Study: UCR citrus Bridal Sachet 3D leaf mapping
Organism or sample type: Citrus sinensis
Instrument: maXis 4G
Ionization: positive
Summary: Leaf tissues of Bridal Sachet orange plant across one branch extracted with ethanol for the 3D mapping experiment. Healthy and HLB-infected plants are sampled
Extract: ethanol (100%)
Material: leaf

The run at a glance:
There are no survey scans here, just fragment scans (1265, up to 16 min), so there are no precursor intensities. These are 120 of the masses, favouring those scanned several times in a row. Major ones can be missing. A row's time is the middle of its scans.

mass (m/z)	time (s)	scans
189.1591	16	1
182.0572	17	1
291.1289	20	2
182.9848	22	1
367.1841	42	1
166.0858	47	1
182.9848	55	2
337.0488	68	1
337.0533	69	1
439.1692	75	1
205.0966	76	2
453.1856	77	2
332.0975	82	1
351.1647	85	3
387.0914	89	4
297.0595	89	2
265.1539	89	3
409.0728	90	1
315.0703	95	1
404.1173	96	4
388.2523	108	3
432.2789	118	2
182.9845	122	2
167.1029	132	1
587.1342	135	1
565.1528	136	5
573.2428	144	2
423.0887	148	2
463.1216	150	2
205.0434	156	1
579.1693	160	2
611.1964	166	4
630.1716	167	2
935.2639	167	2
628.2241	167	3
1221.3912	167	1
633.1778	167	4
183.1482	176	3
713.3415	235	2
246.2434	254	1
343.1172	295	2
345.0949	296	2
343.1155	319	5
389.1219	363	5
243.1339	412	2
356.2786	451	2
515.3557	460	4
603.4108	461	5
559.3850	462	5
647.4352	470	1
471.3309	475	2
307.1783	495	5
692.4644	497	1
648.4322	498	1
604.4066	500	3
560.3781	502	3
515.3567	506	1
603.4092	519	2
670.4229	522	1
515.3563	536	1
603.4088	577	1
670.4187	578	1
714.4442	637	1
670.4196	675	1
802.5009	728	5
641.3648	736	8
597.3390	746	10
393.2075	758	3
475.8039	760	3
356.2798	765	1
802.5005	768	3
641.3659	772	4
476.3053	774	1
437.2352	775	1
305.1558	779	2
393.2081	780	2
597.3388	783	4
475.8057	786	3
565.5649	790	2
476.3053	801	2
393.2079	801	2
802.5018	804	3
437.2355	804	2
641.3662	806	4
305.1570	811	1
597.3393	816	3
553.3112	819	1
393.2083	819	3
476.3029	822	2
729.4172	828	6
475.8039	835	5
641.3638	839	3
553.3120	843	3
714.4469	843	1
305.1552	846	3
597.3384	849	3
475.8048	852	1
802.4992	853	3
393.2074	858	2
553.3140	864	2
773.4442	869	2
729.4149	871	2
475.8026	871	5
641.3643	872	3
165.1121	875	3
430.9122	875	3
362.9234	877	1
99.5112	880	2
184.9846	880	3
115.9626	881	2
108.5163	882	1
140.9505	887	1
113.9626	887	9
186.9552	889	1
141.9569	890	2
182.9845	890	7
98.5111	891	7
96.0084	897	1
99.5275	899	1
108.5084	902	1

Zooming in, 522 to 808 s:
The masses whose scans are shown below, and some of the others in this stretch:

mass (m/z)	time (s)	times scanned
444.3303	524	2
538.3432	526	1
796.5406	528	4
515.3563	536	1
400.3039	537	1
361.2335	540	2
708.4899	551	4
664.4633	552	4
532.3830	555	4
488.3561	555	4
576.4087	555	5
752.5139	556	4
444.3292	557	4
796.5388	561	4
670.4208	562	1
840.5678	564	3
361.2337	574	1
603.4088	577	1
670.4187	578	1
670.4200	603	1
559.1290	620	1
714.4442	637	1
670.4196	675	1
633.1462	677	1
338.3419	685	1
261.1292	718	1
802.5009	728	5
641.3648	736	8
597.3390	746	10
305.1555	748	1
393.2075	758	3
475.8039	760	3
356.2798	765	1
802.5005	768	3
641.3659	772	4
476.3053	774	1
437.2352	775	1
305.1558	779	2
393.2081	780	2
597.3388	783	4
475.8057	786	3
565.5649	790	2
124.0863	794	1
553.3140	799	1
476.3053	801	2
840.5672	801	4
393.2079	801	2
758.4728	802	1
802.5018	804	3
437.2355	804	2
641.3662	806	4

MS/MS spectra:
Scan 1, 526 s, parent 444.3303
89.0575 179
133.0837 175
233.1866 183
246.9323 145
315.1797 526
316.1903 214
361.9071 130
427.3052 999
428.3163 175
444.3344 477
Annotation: Ion formula C24H46NO6+; adduct and structure open. This scan alone may not settle the call.

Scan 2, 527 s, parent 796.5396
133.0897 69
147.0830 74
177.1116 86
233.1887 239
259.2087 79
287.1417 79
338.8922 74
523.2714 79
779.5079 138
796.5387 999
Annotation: Best ion formula, uncertain: C40H78NO14+. This scan alone may not settle the call.

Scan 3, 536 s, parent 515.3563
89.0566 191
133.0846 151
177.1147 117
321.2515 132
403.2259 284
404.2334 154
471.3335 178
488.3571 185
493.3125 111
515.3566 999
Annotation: Best ion formula, uncertain: C28H51O8+. This scan alone may not settle the call.

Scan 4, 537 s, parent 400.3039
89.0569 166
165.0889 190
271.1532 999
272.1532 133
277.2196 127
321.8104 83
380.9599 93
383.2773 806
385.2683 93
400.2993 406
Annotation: Ion formula C22H42NO5+; adduct and structure open. This scan alone may not settle the call. Confidence 0.92.
Peak formulas, by exact mass: 271.1532 C14H23O5+; 383.2773 C22H39O5+

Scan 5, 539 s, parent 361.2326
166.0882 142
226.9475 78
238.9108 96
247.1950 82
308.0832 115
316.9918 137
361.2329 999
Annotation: Best ion formula, uncertain: C20H34NaO4+. Another ion of the same compound would help confirm this.

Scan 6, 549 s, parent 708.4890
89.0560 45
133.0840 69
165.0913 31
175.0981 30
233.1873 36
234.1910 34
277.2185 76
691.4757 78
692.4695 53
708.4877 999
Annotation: Ion formula C36H70NO12+; adduct and structure open. This scan alone may not settle the call.

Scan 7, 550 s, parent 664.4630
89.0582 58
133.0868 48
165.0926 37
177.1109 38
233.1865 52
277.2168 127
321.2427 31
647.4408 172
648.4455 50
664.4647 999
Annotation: Ion formula C34H66NO11+; adduct and structure open.

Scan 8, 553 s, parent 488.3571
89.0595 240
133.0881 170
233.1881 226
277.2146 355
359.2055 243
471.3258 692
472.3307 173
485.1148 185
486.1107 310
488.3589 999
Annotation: Best ion formula, uncertain: C26H50NO7+. Confidence 0.57.
Peak formulas, by exact mass: 359.2055 C18H31O7+; 471.3258 C26H47O7+; 488.3589 C26H50NO7+ precursor
Possible structures for C26H46O7 [M+NH4]+ (probability): CCCCCCCCc1ccc(OCCOCCOCCOCCOCCOCCO)cc1, p=10%; not listed, p=90%

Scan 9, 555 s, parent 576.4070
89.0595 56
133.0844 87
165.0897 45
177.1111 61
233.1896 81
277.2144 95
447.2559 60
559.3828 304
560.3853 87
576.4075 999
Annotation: [M+NH4]+ of C30H54O9, probably Anapoe-X-114, CC(C)(C)CC(C)(C)c1ccc(OCCOCCOCCOCCOCCOCCOCCOCCO)cc1. Confidence 0.73. Likely class: Benzene and substituted derivatives.
Peak formulas, by exact mass: 89.0595 C4H9O2+ from *CCOCCO; 133.0844 C6H13O3+ from *CCOCCOCCO; 177.1111 C8H17O4+ from *CCOCCOCCOCCO; 277.2144 C18H29O2+ from *CCOCCOc1ccc(C(C)(C)CC(C)(C)C)cc1; 447.2559 C22H39O9+ from *c1ccc(OCCOCCOCCOCCOCCOCCOCCOCCO)cc1; 559.3828 C30H55O9+; 576.4075 C30H58NO9+ precursor
Possible structures for C30H54O9 [M+NH4]+ (probability): Anapoe-X-114, CC(C)(C)CC(C)(C)c1ccc(OCCOCCOCCOCCOCCOCCOCCOCCO)cc1, p=73%; CCCCCCCCc1ccc(OCCOCCOCCOCCOCCOCCOCCOCCO)cc1, p=4%; not listed, p=23%

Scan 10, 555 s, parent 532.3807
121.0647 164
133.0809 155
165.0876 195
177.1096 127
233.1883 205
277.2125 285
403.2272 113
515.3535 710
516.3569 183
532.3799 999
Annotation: [M+NH4]+ of C28H50O8; best candidate, uncertain: CC(C)(C)CC(C)(C)c1ccc(OCCOCCOCCOCCOCCOCCOCCO)cc1. Confidence 0.61. Likely class: Benzene and substituted derivatives. This scan alone may not settle the call.
Peak formulas, by exact mass: 121.0647 C8H9O+; 277.2125 C18H29O2+; 403.2272 C20H35O8+; 515.3535 C28H51O8+; 532.3799 C28H54NO8+ precursor
Possible structures for C28H50O8 [M+NH4]+ (probability): CC(C)(C)CC(C)(C)c1ccc(OCCOCCOCCOCCOCCOCCOCCO)cc1, p=61%; CCCCCCCCc1ccc(OCCOCCOCCOCCOCCOCCOCCO)cc1, p=3%; not listed, p=36%

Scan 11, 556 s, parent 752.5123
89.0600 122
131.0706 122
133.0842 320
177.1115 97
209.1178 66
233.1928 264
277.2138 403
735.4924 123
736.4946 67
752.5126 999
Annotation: Best ion formula, uncertain: C38H74NO13+. Confidence 0.60.
Peak formulas, by exact mass: 89.0600 C4H9O2+; 131.0706 C6H11O3+; 133.0842 C6H13O3+; 177.1115 C8H17O4+; 209.1178 C12H17O3+; 277.2138 C18H29O2+; 735.4924 C38H71O13+; 752.5126 C38H74NO13+ precursor
Possible structures for C38H70O13 [M+NH4]+ (probability): CCCCCCCCc1ccc(OCCOCCOCCOCCOCCOCCOCCOCCOCCOCCOCCOCCO)cc1, p=10%; CC(C)(C)CC(C)(C)c1ccc(OCCOCCOCCOCCOCCOCCOCCOCCOCCOCCOCCOCCO)cc1, p=3%; not listed, p=87%

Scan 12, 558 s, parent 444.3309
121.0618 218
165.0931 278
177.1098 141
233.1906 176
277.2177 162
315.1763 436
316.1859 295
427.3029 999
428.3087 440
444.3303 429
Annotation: [M+NH4]+ of C24H42O6, probably CC(C)(C)CC(C)(C)c1ccc(OCCOCCOCCOCCOCCO)cc1. Confidence 0.72. Likely class: Benzene and substituted derivatives.
Peak formulas, by exact mass: 315.1763 C16H27O6+ from *c1ccc(OCCOCCOCCOCCOCCO)cc1; 427.3029 C24H43O6+; 444.3303 C24H46NO6+ precursor
Possible structures for C24H42O6 [M+NH4]+ (probability): CC(C)(C)CC(C)(C)c1ccc(OCCOCCOCCOCCOCCO)cc1, p=72%; CCCCCC(C)(C)c1ccc(OCCOCCOCCOCCOCCO)cc1, p=5%; not listed, p=23%

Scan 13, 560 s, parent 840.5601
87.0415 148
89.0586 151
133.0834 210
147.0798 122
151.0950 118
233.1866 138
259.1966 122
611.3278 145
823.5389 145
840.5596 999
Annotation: Best ion formula, uncertain: C42H82NO15+. This scan alone may not settle the call.

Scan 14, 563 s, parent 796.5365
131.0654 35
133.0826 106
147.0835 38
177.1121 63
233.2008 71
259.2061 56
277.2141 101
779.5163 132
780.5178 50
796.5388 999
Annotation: Best ion formula, uncertain: C40H78NO14+. This scan alone may not settle the call. Confidence 0.77.
Peak formulas, by exact mass: 177.1121 C8H17O4+; 259.2061 C18H27O+; 277.2141 C18H29O2+; 779.5163 C40H75O14+; 796.5388 C40H78NO14+ precursor
Possible structures for C40H74O14 [M+NH4]+ (probability): CCCCCCCCc1ccc(OCCOCCOCCOCCOCCOCCOCCOCCOCCOCCOCCOCCOCCO)cc1, p=10%; Triton X-100.13, CC(C)(C)CC(C)(C)c1ccc(OCCOCCOCCOCCOCCOCCOCCOCCOCCOCCOCCOCCOCCO)cc1, p=9%; not listed, p=81%

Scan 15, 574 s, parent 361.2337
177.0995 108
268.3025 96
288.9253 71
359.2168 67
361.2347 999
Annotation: Ion formula C20H34NaO4+; adduct and structure open. Another ion of the same compound would help confirm this.

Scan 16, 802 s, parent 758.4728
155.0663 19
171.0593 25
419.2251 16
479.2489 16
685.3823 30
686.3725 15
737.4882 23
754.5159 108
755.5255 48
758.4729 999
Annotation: Ion formula C32H72NO18+; adduct and structure open. Another ion of the same compound would help confirm this.

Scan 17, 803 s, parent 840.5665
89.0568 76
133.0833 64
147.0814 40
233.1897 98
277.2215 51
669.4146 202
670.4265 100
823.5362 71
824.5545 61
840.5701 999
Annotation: Ion formula C42H82NO15+; adduct and structure open. This scan alone may not settle the call.

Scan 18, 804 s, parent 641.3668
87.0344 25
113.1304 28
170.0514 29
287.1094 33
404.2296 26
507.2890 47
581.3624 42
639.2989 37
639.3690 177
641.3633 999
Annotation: Ion formula C32H58KO10+; adduct and structure open. Another ion of the same compound would help confirm this.

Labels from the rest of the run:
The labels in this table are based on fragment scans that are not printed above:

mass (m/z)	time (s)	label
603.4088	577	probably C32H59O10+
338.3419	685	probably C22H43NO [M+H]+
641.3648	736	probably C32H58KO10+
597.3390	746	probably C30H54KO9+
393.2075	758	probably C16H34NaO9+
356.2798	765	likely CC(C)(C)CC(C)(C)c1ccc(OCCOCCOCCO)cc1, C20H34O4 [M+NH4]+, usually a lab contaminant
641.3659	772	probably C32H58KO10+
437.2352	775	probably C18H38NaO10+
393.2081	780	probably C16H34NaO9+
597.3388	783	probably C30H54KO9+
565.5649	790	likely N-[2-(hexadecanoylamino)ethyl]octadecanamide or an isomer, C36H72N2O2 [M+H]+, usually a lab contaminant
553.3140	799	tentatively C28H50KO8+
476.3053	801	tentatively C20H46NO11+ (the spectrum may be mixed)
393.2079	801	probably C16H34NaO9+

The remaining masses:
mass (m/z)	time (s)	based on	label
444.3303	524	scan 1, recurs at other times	probably C24H46NO6+ (perhaps background, or a peak's tail)
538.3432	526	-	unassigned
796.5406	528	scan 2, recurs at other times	tentatively C40H78NO14+ (perhaps background, or a peak's tail)
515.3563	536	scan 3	tentatively C28H51O8+
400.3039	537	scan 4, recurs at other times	probably C22H42NO5+ (perhaps background, or a peak's tail)
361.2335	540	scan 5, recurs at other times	tentatively C20H34NaO4+ (perhaps background, or a peak's tail)
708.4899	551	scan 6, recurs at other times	probably C36H70NO12+ (perhaps background, or a peak's tail)
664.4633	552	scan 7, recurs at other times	probably C34H66NO11+ (perhaps background, or a peak's tail)
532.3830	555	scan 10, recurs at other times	tentatively CC(C)(C)CC(C)(C)c1ccc(OCCOCCOCCOCCOCCOCCOCCO)cc1, C28H50O8 [M+NH4]+, usually a lab contaminant (perhaps background, or a peak's tail)
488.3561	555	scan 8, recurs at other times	tentatively C26H50NO7+ (perhaps background, or a peak's tail)
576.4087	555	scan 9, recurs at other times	likely Anapoe-X-114, C30H54O9 [M+NH4]+, usually a lab contaminant (perhaps background, or a peak's tail)
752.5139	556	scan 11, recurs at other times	tentatively C38H74NO13+ (perhaps background, or a peak's tail)
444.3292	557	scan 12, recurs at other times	likely CC(C)(C)CC(C)(C)c1ccc(OCCOCCOCCOCCOCCO)cc1, C24H42O6 [M+NH4]+, usually a lab contaminant (perhaps background, or a peak's tail)
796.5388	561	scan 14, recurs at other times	tentatively C40H78NO14+ (perhaps background, or a peak's tail)
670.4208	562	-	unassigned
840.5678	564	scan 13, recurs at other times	tentatively C42H82NO15+ (perhaps background, or a peak's tail)
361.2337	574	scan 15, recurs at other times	probably C20H34NaO4+ (perhaps background, or a peak's tail)
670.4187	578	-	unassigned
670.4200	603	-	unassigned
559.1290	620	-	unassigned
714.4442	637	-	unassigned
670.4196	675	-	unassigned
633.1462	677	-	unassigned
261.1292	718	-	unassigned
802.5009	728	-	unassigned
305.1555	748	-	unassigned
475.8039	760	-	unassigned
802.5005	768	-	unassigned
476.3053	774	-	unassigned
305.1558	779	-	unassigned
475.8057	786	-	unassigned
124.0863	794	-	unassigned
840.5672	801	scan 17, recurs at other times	probably C42H82NO15+ (perhaps background, or a peak's tail)
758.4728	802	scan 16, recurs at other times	probably C32H72NO18+ (perhaps background, or a peak's tail)
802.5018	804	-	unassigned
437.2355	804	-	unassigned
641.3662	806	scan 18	probably C32H58KO10+